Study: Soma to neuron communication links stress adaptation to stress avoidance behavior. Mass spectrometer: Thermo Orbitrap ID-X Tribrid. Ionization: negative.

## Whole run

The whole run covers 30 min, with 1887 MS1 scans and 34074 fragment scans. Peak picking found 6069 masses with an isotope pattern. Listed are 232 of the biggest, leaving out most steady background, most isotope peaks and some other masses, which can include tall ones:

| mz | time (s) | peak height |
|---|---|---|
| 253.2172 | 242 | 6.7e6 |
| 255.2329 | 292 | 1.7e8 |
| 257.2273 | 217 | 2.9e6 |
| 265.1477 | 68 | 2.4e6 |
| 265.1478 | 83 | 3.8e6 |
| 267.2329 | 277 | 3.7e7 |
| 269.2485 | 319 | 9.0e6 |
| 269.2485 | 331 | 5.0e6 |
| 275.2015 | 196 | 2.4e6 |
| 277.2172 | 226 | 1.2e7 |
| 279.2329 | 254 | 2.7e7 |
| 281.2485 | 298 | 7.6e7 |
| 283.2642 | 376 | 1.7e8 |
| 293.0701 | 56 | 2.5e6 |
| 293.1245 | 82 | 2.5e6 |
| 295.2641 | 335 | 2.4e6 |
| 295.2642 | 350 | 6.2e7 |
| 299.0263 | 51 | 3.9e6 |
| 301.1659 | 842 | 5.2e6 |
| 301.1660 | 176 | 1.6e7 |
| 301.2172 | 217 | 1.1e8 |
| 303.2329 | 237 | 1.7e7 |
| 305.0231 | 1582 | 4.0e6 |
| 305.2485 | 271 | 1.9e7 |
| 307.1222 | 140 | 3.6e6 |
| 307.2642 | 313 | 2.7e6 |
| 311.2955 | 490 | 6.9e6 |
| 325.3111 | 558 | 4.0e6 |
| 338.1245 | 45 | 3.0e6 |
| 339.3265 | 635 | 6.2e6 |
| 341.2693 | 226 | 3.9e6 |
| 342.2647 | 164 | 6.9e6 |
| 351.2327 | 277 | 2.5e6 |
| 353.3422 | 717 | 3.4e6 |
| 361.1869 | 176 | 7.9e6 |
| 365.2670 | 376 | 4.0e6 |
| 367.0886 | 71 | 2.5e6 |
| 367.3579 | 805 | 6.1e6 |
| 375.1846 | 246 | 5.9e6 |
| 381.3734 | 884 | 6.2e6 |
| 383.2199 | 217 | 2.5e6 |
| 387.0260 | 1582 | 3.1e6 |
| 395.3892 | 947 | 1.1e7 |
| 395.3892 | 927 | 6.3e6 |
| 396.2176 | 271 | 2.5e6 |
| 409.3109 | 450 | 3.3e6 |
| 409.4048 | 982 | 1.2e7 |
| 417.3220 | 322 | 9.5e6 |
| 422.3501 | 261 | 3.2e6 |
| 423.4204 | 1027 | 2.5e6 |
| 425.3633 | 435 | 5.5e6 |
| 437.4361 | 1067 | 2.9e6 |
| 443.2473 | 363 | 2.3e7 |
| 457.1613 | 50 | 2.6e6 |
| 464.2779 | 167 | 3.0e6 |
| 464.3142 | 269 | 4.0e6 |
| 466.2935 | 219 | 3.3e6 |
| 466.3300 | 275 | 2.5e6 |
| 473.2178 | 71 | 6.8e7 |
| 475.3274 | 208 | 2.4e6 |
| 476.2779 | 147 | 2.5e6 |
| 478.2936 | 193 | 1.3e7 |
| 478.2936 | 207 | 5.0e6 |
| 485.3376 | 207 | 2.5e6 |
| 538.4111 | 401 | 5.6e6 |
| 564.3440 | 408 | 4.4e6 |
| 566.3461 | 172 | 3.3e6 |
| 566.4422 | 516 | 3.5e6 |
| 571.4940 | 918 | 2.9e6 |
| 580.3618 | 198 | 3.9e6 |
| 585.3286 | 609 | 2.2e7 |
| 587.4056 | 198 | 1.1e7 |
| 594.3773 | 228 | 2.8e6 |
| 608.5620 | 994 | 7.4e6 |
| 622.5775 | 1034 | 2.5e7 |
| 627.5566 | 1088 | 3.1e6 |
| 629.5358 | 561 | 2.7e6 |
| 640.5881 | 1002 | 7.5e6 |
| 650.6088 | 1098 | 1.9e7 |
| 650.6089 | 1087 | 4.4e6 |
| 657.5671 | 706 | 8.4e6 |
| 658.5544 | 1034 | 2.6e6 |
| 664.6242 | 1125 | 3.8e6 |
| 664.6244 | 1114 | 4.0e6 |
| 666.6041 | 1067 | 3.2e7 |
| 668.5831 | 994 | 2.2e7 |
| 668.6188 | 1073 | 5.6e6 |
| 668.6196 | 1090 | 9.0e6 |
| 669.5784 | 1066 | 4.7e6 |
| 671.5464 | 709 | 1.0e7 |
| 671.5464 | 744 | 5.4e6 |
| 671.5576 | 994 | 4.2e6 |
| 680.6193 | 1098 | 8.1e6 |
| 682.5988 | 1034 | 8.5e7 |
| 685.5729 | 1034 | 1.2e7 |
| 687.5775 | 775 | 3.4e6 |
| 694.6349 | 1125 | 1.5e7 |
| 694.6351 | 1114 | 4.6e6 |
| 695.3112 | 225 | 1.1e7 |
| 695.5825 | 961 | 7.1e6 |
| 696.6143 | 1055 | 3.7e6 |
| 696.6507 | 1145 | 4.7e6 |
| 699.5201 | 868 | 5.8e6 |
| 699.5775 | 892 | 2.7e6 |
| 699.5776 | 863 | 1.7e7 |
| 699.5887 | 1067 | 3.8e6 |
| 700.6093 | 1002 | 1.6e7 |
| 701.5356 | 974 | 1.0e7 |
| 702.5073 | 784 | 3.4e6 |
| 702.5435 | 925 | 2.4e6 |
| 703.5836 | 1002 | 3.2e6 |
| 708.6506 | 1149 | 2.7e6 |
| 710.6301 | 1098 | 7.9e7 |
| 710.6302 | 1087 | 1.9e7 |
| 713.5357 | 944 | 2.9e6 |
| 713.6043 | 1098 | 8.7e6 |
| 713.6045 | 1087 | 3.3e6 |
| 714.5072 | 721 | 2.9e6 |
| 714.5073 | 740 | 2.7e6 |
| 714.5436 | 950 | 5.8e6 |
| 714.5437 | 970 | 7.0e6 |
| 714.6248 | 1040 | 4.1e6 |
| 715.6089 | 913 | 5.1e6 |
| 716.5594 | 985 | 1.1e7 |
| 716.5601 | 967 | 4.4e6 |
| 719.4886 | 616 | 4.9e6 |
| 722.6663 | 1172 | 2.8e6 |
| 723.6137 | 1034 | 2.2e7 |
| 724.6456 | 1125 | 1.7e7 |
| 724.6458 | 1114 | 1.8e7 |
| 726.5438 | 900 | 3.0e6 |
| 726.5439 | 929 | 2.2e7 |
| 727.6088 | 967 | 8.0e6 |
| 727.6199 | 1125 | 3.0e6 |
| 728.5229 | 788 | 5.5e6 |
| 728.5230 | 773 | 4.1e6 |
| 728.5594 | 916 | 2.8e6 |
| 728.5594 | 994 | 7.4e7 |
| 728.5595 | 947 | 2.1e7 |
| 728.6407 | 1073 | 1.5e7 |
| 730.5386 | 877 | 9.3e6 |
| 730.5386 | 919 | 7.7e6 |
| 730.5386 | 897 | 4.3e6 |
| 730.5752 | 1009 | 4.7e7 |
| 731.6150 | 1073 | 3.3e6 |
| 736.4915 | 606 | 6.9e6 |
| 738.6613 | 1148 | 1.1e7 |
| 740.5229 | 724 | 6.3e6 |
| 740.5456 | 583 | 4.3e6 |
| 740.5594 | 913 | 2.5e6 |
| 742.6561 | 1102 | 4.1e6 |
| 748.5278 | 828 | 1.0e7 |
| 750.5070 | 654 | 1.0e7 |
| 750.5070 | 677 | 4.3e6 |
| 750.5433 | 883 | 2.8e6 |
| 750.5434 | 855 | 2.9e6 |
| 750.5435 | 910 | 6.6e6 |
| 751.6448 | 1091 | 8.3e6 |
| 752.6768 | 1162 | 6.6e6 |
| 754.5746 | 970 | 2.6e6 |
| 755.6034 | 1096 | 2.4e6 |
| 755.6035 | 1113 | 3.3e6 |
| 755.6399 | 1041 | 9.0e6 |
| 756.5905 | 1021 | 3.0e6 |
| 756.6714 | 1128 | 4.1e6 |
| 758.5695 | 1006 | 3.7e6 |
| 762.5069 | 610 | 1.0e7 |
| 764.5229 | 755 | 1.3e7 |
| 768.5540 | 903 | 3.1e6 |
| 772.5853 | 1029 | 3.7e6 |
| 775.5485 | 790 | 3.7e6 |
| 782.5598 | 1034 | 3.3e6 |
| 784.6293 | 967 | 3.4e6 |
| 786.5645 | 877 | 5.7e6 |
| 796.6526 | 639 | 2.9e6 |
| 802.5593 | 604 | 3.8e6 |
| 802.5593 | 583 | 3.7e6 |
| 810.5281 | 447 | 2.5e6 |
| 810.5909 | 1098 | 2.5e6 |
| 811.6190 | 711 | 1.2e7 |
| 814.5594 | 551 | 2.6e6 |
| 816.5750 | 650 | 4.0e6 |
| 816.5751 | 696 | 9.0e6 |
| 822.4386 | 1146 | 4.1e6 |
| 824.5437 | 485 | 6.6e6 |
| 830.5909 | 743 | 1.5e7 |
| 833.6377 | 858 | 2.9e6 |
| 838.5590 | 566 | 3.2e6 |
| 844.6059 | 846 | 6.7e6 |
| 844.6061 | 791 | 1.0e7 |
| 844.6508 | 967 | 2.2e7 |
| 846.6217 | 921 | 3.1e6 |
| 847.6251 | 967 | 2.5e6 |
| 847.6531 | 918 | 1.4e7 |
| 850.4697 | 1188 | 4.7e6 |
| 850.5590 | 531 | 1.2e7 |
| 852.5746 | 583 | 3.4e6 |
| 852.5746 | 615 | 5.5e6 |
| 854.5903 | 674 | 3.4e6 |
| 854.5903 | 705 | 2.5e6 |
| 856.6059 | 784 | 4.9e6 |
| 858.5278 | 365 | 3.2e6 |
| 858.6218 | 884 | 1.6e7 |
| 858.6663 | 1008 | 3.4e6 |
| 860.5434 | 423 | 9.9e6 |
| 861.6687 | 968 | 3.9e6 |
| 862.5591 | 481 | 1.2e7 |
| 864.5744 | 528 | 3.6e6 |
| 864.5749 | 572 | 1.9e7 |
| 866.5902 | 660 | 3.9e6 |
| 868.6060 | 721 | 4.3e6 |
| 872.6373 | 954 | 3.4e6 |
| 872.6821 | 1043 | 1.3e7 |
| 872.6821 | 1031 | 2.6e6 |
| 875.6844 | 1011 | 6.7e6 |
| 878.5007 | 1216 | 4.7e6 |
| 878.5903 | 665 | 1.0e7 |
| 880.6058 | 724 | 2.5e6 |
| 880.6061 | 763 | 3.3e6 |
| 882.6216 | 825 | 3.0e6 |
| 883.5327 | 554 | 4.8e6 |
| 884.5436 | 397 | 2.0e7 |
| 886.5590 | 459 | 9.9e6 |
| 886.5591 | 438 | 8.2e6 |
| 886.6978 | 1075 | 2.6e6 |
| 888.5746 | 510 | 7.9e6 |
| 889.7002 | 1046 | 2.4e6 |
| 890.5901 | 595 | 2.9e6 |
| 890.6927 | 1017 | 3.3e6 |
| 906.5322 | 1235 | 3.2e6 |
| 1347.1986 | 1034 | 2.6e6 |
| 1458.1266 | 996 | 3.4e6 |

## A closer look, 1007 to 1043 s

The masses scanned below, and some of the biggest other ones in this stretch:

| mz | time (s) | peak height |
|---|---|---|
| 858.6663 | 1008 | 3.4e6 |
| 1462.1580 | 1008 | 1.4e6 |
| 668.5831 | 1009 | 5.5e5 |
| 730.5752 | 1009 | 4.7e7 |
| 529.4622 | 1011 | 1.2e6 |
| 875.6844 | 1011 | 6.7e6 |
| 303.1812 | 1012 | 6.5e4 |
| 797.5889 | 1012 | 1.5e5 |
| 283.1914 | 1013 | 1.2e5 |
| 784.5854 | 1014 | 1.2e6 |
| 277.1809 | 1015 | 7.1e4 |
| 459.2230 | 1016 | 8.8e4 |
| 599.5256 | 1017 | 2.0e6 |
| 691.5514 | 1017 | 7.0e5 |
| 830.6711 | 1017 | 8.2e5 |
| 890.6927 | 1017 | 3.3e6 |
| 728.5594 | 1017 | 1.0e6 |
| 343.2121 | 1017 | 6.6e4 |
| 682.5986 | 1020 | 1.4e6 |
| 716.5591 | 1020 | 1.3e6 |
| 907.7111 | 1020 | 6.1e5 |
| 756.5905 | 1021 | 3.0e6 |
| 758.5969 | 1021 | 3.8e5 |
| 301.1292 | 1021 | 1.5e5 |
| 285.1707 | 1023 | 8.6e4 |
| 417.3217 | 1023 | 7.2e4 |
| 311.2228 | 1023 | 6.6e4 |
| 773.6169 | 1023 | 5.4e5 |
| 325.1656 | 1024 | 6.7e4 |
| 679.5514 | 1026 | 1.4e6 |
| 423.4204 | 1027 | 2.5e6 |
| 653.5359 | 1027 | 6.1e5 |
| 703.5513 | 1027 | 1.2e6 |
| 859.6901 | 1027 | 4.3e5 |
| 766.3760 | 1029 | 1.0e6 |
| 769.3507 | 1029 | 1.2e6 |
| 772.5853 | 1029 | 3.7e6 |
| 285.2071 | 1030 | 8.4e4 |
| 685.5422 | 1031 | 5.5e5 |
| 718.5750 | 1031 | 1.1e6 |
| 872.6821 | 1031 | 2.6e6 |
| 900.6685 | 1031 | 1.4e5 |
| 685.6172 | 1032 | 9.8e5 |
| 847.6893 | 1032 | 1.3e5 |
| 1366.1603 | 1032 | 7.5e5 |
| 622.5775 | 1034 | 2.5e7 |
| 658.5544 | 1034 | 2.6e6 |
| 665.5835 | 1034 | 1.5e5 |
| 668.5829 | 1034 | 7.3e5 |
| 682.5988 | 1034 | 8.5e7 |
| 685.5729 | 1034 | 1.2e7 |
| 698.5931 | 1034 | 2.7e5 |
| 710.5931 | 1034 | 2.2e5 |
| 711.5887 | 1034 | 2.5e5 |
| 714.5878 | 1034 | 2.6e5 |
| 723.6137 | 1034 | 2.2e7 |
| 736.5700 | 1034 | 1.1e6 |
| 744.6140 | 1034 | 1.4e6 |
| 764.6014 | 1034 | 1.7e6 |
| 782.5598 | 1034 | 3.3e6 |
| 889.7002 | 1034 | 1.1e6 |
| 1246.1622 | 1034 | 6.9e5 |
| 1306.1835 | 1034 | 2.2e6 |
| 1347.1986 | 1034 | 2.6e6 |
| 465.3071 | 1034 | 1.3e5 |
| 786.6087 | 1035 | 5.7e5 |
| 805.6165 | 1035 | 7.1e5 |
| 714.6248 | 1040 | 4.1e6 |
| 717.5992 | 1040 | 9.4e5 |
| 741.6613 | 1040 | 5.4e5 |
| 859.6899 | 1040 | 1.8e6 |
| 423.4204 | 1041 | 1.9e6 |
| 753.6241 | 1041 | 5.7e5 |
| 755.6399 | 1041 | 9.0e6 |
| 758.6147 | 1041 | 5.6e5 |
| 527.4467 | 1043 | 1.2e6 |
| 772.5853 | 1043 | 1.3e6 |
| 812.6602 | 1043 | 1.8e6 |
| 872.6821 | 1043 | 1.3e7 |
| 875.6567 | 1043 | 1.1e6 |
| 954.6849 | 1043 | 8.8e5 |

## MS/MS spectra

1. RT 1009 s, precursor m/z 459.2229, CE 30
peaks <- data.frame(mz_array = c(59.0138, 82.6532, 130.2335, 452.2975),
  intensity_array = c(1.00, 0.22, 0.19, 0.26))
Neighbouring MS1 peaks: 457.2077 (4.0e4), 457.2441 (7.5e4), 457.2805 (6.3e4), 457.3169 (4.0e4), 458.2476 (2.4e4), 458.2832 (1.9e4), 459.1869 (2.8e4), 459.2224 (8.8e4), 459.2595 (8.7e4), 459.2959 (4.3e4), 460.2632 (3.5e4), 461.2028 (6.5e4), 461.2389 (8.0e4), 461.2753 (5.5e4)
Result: Ion formula probably C22H35O10-. This ion alone may not settle the call. The spectrum may be mixed.
Assigned peaks: 59.0138: C2H3O2-

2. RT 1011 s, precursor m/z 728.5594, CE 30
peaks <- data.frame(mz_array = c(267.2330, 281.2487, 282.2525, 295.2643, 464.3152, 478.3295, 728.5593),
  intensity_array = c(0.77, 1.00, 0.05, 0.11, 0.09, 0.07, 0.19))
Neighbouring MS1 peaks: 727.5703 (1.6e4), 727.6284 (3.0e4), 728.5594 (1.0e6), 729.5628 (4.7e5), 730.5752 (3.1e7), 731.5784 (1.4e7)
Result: C41H79NO7P-; most likely C41H80NO7P as [M-H]-. No structure assigned.
Assigned peaks: 267.2330: C17H31O2- | 281.2487: C18H33O2- | 295.2643: C19H35O2- | 464.3152: C23H47NO6P- | 478.3295: C24H49NO6P- | 728.5593: C41H79NO7P- precursor

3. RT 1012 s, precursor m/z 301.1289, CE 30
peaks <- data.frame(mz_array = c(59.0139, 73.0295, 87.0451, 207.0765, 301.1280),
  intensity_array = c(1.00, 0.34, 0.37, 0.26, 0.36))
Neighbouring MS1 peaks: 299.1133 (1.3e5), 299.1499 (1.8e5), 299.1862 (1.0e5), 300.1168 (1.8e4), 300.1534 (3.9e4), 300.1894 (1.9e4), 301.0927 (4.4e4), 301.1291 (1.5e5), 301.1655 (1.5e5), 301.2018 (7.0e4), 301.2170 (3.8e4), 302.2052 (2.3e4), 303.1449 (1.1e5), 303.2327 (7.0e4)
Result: The ion is C14H21O7-.
Assigned peaks: 59.0139: C2H3O2- | 73.0295: C3H5O2- | 87.0451: C4H7O2- | 301.1280: C14H21O7- precursor

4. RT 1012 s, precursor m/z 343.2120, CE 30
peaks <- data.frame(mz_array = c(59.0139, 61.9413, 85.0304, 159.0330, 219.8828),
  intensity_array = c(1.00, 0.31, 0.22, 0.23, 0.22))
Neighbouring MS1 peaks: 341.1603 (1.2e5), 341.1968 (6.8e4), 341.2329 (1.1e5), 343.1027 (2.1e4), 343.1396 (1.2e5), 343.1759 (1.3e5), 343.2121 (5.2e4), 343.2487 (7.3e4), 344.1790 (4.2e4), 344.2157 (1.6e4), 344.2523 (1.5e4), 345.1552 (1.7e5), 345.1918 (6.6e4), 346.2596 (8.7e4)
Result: Ion formula probably C18H31O6-. The spectrum may be mixed.
Assigned peaks: 59.0139: C2H3O2- | 85.0304: C4H5O2-

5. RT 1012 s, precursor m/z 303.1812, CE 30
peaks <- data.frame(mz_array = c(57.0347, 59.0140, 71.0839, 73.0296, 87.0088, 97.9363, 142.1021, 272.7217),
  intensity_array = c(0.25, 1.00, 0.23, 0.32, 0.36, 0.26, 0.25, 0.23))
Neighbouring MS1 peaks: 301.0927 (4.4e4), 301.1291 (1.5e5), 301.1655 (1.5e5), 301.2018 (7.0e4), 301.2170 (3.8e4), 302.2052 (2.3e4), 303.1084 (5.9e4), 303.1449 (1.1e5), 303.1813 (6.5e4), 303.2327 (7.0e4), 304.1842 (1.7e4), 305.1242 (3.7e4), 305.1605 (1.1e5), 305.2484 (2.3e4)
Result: The ion is C15H27O6-.
Assigned peaks: 57.0347: C3H5O- | 59.0140: C2H3O2- | 73.0296: C3H5O2- | 87.0088: C3H3O3-

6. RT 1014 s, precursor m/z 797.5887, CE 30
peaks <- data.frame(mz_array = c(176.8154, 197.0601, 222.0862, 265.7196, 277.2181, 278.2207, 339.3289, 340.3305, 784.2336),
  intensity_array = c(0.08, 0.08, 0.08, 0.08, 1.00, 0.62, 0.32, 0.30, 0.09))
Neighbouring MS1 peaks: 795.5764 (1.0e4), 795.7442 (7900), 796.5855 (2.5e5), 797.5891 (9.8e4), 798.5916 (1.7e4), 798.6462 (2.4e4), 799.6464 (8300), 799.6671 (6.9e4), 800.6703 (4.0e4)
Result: The ion is C45H83NO8P-. The selected precursor is its M+1 isotope peak.

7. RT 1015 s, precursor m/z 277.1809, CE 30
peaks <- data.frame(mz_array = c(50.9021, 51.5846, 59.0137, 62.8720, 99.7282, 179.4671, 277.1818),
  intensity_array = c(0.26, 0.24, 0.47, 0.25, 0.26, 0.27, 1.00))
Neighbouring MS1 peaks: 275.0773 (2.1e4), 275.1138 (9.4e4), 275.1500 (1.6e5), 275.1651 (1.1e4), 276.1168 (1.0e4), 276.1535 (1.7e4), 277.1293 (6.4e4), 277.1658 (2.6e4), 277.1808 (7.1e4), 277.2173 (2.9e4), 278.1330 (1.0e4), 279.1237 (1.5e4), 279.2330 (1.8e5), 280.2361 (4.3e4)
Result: The ion is C17H25O3-. This scan alone may not settle the call. The spectrum may be mixed.

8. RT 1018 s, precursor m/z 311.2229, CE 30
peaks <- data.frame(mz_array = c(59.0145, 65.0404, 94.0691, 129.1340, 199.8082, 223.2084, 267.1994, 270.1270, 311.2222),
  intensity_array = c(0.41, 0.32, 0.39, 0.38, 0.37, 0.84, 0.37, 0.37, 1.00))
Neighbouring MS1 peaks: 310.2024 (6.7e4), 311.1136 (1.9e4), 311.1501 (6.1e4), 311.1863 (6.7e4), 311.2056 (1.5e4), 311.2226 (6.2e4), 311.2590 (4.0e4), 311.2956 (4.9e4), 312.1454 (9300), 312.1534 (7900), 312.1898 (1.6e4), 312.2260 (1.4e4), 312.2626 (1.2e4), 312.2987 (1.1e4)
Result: Ion formula probably C18H31O4-. This scan alone may not settle the call. The spectrum may be mixed.

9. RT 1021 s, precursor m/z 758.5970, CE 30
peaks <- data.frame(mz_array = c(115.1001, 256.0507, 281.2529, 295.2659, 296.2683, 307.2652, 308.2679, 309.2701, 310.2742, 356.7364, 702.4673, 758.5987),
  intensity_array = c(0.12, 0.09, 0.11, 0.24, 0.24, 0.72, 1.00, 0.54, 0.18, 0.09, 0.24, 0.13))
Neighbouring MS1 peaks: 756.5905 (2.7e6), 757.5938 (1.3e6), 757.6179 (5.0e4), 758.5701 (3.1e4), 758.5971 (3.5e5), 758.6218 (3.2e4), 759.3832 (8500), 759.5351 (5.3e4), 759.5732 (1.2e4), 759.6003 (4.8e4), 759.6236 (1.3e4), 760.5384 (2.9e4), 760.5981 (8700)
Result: Ion formula probably C43H83NO7P-. The selected precursor is its M+2 isotope peak.

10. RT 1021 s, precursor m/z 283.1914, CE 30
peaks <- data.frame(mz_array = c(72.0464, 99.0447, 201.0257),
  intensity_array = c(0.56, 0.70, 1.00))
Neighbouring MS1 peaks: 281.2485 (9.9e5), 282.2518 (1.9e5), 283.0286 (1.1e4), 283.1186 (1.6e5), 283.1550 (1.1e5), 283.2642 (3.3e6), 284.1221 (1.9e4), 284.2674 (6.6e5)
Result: The ion is C16H27O4-. This scan alone may not settle the call. The spectrum may be mixed.

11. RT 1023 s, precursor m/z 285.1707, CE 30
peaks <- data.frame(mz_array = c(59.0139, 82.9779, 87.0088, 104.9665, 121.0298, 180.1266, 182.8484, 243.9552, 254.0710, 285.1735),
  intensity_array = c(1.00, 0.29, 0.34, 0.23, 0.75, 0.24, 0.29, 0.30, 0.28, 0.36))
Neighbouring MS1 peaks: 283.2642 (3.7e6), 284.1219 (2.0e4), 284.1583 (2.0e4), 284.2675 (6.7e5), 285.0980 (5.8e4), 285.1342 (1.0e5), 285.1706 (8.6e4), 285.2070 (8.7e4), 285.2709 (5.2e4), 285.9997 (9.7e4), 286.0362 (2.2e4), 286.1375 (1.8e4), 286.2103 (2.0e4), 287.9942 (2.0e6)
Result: Ion formula probably C15H25O5-. This scan alone may not settle the call. The spectrum may be mixed.
Assigned peaks: 59.0139: C2H3O2- | 87.0088: C3H3O3- | 121.0298: C7H5O2- | 285.1735: C15H25O5- precursor

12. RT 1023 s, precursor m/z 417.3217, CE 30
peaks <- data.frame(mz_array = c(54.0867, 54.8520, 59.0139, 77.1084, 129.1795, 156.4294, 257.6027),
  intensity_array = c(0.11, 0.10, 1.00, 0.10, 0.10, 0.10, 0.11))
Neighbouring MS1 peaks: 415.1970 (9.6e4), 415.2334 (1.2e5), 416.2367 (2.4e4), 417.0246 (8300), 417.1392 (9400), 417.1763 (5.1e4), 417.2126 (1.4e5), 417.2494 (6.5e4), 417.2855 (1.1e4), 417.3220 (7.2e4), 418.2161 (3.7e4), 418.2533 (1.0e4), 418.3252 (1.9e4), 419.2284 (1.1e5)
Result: Ion formula probably C23H45O6-. This scan alone may not settle the call. The spectrum may be mixed.
Assigned peaks: 59.0139: C2H3O2-

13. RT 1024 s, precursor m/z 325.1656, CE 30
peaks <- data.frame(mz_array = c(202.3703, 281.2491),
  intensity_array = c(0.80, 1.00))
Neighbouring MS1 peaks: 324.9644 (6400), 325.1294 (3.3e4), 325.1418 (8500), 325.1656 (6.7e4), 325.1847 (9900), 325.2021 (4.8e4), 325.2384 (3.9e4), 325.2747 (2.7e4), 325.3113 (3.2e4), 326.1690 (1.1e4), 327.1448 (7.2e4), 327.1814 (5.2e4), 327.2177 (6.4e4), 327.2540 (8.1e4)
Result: Ion formula probably C17H25O6-. This ion alone may not settle the call. The spectrum may be mixed.

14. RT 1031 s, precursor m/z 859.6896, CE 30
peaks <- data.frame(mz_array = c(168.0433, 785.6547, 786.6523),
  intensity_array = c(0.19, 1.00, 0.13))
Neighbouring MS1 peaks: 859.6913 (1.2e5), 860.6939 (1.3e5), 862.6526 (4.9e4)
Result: Lipid SM 41:1;O2 (C46H93N2O6P, [M+CH3COO]-); chains and positions are not fixed.
Assigned peaks: 168.0433: C4H11NO4P- | 785.6547: C45H90N2O6P-

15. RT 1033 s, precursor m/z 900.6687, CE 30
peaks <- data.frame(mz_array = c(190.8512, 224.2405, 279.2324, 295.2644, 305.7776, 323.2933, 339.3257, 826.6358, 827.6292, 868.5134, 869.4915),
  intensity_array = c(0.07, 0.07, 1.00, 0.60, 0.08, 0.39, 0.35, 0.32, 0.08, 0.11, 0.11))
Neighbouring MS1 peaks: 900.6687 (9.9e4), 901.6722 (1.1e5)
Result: PC 18:2_22:0, C48H92NO8P, [M+CH3COO]-; phosphatidylcholine by its class-specific fragments.
Assigned peaks: 279.2324: C18H31O2- | 295.2644: C19H35O2-

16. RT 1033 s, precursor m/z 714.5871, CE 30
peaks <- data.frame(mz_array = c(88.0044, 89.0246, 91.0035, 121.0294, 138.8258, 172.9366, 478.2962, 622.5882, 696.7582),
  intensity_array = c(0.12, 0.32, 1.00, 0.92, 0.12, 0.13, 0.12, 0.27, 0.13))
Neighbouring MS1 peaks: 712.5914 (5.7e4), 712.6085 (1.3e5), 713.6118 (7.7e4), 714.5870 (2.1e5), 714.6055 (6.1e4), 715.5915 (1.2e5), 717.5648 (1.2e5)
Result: The ion is C41H80NO8-. This ion alone may not settle the call.
Assigned peaks: 88.0044: C2H2NO3- | 89.0246: C3H5O3- | 91.0035: C2H3O4- | 121.0294: C7H5O2-

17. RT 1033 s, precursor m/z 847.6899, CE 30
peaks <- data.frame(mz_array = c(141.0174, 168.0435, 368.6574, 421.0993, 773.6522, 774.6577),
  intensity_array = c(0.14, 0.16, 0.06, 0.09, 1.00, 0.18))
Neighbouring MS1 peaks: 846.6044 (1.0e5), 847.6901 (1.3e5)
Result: Lipid SM 40:0;O2 (C45H93N2O6P, [M+CH3COO]-); chains and positions are not fixed.
Assigned peaks: 168.0435: C4H11NO4P- | 773.6522: C44H90N2O6P-

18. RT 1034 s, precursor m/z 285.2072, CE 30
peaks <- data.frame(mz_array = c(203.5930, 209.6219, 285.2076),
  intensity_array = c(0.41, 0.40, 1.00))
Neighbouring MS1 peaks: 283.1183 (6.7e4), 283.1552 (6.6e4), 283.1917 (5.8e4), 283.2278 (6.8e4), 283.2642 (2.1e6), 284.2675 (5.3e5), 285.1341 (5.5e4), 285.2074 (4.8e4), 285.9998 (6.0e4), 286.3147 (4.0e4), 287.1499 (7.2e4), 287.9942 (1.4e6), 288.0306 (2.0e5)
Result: Ion formula probably C16H29O4-. This scan alone may not settle the call. The spectrum may be mixed.

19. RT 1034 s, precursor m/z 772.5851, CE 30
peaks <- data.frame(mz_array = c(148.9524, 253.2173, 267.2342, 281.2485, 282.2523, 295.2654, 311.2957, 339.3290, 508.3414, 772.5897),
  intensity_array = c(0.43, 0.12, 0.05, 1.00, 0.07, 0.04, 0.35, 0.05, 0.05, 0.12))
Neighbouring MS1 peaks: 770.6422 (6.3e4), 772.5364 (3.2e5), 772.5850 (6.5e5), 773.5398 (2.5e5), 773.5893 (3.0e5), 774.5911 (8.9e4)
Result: Lipid: PE 18:1_20:0 (C43H84NO8P, [M-H]-).
Assigned peaks: 148.9524: C2NO5P-• | 253.2173: C16H29O2- | 281.2485: C18H33O2- | 311.2957: C20H39O2- | 508.3414: C25H51NO7P- | 772.5897: C43H83NO8P- precursor

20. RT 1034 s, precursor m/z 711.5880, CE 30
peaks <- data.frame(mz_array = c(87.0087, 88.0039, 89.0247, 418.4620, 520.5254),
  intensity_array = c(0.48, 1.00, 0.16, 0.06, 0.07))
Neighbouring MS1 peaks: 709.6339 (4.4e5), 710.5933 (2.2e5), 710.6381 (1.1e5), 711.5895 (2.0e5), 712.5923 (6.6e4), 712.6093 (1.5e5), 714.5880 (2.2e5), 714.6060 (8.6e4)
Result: Tentative formulas, best first: C41H79N2O7- 0.64. Under C41H79N2O7-: assigned ions: 89.0247 C3H5O3-, 88.0039 C2H2NO3-, 87.0087 C3H3O3-. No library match.

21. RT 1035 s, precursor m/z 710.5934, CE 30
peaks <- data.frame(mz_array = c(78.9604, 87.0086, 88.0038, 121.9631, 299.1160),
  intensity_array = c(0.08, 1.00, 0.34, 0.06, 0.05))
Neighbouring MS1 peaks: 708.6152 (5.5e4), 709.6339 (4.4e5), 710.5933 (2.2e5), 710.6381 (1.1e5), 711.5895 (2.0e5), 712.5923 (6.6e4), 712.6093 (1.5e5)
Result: Tentative formulas, best first: C42H80NO7- 0.80. Under C42H80NO7-: assigned product ions: 88.0038 C2H2NO3-, 87.0086 C3H3O3-. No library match.

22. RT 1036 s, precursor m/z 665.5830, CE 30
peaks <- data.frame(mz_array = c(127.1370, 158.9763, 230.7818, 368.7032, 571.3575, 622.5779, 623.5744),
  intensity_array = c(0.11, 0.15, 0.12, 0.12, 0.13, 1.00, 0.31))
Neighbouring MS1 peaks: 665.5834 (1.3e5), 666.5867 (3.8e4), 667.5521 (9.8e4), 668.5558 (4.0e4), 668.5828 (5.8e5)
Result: Reads as inorganic or metal-containing ion.

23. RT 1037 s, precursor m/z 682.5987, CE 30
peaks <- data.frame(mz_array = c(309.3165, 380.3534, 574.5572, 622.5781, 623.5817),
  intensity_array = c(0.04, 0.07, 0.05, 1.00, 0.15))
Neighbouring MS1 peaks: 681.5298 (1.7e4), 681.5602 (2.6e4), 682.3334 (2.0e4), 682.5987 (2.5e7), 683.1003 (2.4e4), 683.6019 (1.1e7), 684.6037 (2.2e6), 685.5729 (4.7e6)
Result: The ion is C41H80NO6-.
Assigned peaks: 309.3165: C21H41O- | 380.3534: C24H46NO2- | 574.5572: C38H72NO2- | 622.5781: C39H76NO4-

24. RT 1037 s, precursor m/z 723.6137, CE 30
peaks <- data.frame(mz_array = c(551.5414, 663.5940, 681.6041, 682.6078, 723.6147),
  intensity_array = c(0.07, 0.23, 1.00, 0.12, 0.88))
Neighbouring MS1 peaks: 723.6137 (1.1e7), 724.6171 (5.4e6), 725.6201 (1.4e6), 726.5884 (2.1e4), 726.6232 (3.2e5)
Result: The ion is C44H83O7-.
Assigned peaks: 551.5414: C36H71O3- | 663.5940: C42H79O5- | 681.6041: C42H81O6- | 723.6147: C44H83O7- precursor

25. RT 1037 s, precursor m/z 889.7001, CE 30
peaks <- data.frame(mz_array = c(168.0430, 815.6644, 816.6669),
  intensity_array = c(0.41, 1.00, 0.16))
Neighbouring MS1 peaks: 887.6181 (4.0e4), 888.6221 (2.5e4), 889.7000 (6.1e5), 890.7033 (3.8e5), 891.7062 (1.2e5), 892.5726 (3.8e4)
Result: Lipid SM 42:1;O3 (C47H95N2O7P, [M+CH3COO]-); chains and positions are not fixed.
Assigned peaks: 168.0430: C4H11NO4P- | 815.6644: C46H92N2O7P-

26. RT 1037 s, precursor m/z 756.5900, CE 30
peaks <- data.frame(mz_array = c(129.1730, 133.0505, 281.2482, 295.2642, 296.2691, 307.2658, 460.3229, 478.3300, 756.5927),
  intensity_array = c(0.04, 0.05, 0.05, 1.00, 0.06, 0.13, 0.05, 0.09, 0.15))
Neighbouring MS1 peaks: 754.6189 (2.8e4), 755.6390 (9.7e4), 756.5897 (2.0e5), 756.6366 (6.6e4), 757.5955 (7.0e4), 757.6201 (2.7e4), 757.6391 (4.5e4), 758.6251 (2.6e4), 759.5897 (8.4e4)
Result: C43H83NO7P-; most likely C43H84NO7P as [M-H]-. No structure assigned.
Assigned peaks: 133.0505: C5H9O4- | 281.2482: C18H33O2- | 295.2642: C19H35O2- | 478.3300: C24H49NO6P- | 756.5927: C43H83NO7P- precursor

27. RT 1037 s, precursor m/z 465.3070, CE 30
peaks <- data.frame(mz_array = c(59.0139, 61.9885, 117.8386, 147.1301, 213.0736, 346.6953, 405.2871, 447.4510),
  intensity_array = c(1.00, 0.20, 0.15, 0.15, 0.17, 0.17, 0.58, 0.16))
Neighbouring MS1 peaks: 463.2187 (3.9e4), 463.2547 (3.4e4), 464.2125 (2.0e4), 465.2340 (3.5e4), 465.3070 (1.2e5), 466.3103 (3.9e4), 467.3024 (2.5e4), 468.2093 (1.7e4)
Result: Precursor loses C2H4O2 to 405.2871. No formula scored well. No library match.

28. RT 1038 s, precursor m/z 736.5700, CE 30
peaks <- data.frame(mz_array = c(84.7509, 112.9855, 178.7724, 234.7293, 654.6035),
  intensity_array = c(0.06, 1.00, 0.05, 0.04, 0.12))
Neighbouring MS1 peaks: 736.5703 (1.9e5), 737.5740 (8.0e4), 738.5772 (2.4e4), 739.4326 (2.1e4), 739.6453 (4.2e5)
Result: Elutes with scan 16, and together they fit one molecule, C40H79NO6, as [M+HCOO]- there and [M-H+HCOONa]- here. Going by this scan only: Likely the lipid Cer 39:1;O3 (C39H77NO4, [M+CF3COO]-). This ion alone may not settle the call.
Assigned peaks: 112.9855: C2F3O2-

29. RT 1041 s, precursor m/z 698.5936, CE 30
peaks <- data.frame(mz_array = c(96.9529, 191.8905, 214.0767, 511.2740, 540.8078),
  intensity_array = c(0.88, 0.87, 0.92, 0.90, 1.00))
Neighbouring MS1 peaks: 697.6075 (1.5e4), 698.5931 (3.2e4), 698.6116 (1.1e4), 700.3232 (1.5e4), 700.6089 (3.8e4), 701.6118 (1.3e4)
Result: Reads as inorganic or metal-containing ion.

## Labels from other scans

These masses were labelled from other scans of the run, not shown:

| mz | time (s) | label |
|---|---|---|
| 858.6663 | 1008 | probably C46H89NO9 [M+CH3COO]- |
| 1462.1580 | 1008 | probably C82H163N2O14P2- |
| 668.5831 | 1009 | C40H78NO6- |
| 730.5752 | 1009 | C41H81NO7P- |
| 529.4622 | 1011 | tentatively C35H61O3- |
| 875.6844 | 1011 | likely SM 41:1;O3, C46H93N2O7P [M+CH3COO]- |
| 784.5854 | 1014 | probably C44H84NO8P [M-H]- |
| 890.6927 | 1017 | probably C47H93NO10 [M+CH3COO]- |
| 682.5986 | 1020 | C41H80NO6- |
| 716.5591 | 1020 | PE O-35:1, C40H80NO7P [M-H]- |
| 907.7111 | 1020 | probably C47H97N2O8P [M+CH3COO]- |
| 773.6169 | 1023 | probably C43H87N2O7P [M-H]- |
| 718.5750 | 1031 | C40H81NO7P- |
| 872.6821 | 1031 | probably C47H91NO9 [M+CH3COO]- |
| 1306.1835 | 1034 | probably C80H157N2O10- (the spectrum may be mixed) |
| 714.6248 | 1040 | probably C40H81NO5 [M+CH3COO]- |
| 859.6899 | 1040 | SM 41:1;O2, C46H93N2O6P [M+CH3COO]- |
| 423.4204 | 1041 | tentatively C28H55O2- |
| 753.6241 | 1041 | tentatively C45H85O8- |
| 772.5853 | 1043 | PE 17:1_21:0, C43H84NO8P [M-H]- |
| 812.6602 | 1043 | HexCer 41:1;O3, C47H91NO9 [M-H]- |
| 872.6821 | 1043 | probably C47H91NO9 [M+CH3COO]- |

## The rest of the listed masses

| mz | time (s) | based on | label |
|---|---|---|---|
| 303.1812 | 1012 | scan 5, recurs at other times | C15H27O6- (perhaps background, or a peak's tail) |
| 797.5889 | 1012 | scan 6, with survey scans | probably an isotope peak of 796.5853 |
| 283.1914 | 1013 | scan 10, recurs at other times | probably C16H27O4- (the spectrum may be mixed) (perhaps background, or a peak's tail) |
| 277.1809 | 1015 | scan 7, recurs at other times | probably C17H25O3- (the spectrum may be mixed) (perhaps background, or a peak's tail) |
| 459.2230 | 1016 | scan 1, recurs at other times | tentatively C22H35O10- (the spectrum may be mixed) (perhaps background, or a peak's tail) |
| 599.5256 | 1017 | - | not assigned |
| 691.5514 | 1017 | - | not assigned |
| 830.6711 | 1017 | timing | probably [M-H]- of the molecule that gives 890.6927 (C47H93NO10) |
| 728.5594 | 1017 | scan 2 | probably C41H80NO7P [M-H]- |
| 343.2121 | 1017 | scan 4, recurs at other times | tentatively C18H31O6- (the spectrum may be mixed) (perhaps background, or a peak's tail) |
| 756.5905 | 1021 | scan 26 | probably C43H84NO7P [M-H]- |
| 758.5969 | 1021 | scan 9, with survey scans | probably an isotope peak of 756.5905 |
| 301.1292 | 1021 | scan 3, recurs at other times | C14H21O7- (perhaps background, or a peak's tail) |
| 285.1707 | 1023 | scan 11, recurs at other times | tentatively C15H25O5- (the spectrum may be mixed) (perhaps background, or a peak's tail) |
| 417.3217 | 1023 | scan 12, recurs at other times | tentatively C23H45O6- (the spectrum may be mixed) (perhaps background, or a peak's tail) |
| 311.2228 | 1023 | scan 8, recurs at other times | tentatively C18H31O4- (the spectrum may be mixed) (perhaps background, or a peak's tail) |
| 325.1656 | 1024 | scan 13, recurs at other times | tentatively C17H25O6- (the spectrum may be mixed) (perhaps background, or a peak's tail) |
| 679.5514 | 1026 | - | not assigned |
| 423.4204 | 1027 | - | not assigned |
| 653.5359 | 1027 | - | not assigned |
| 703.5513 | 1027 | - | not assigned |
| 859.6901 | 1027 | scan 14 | SM 41:1;O2, C46H93N2O6P [M+CH3COO]- |
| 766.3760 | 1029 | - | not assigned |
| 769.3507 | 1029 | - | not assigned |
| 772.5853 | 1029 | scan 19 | PE 18:1_20:0, C43H84NO8P [M-H]- |
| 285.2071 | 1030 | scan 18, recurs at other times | tentatively C16H29O4- (the spectrum may be mixed) (perhaps background, or a peak's tail) |
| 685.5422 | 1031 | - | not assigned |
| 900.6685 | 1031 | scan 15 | PC 18:2_22:0, C48H92NO8P [M+CH3COO]- |
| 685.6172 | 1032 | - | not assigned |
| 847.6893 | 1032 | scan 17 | SM 40:0;O2, C45H93N2O6P [M+CH3COO]- |
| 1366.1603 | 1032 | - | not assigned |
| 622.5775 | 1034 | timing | probably [M-H]- of the molecule that gives 736.5700 (likely Cer 39:1;O3) |
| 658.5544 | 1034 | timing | probably [M+Cl]- of the molecule that gives 736.5700 (likely Cer 39:1;O3) |
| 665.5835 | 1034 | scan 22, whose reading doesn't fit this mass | not assigned |
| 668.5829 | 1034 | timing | probably [M+HCOO]- of the molecule that gives 736.5700 (likely Cer 39:1;O3) |
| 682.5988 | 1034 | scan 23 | C41H80NO6- |
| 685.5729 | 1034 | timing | probably [M+NO3]- of the molecule that gives 736.5700 (likely Cer 39:1;O3) |
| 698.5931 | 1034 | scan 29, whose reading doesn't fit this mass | not assigned |
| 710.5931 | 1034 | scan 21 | not assigned |
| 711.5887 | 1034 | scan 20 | not assigned |
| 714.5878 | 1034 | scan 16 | probably C41H80NO8- |
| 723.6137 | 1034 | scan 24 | C44H83O7-, which with 786.6087 and 805.6165 fits [M-H]- of C44H84O7 |
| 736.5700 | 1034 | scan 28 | likely Cer 39:1;O3, C39H77NO4 [M+CF3COO]- |
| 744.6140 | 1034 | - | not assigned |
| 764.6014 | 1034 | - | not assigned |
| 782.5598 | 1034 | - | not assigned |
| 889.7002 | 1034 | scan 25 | SM 42:1;O3, C47H95N2O7P [M+CH3COO]- |
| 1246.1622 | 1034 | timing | probably [2M-H]- of the molecule that gives 736.5700 (likely Cer 39:1;O3) |
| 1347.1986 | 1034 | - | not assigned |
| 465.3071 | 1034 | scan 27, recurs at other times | not assigned (perhaps background, or a peak's tail) |
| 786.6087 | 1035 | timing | probably [M+NO3]- of the molecule that gives 723.6137 (C44H84O7) |
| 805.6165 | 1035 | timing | probably [M-H+CH3COONa]- of the molecule that gives 723.6137 (C44H84O7) |
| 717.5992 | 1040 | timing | probably [M+NO3]- of the molecule that gives 714.6248 (C40H81NO5) |
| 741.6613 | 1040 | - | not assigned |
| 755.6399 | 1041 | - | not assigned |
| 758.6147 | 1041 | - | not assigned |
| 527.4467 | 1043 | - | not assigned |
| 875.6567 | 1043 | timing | probably [M+NO3]- of the molecule that gives 812.6602 (HexCer 41:1;O3) |
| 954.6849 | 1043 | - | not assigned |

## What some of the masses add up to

- At 1017 s, 2 masses probably come from one molecule, C47H93NO10: 890.6927 [M+CH3COO]- and 830.6711 [M-H]-.
- At 1034 s, 6 masses probably come from one molecule, likely Cer 39:1;O3 (C39H77NO4): 736.5700 [M+CF3COO]-, 622.5775 [M-H]-, 668.5829 [M+HCOO]-, 658.5544 [M+Cl]-, 685.5729 [M+NO3]- and 1246.1622 [2M-H]-.
- At 1034 s, 3 masses probably come from one molecule, C44H84O7: 723.6137 [M-H]-, 786.6087 [M+NO3]- and 805.6165 [M-H+CH3COONa]-.
- At 1040 s, 2 masses probably come from one molecule, C40H81NO5: 714.6248 [M+CH3COO]- and 717.5992 [M+NO3]-.
- At 1043 s, 2 masses probably come from one molecule, HexCer 41:1;O3 (C47H91NO9): 812.6602 [M-H]- and 875.6567 [M+NO3]-.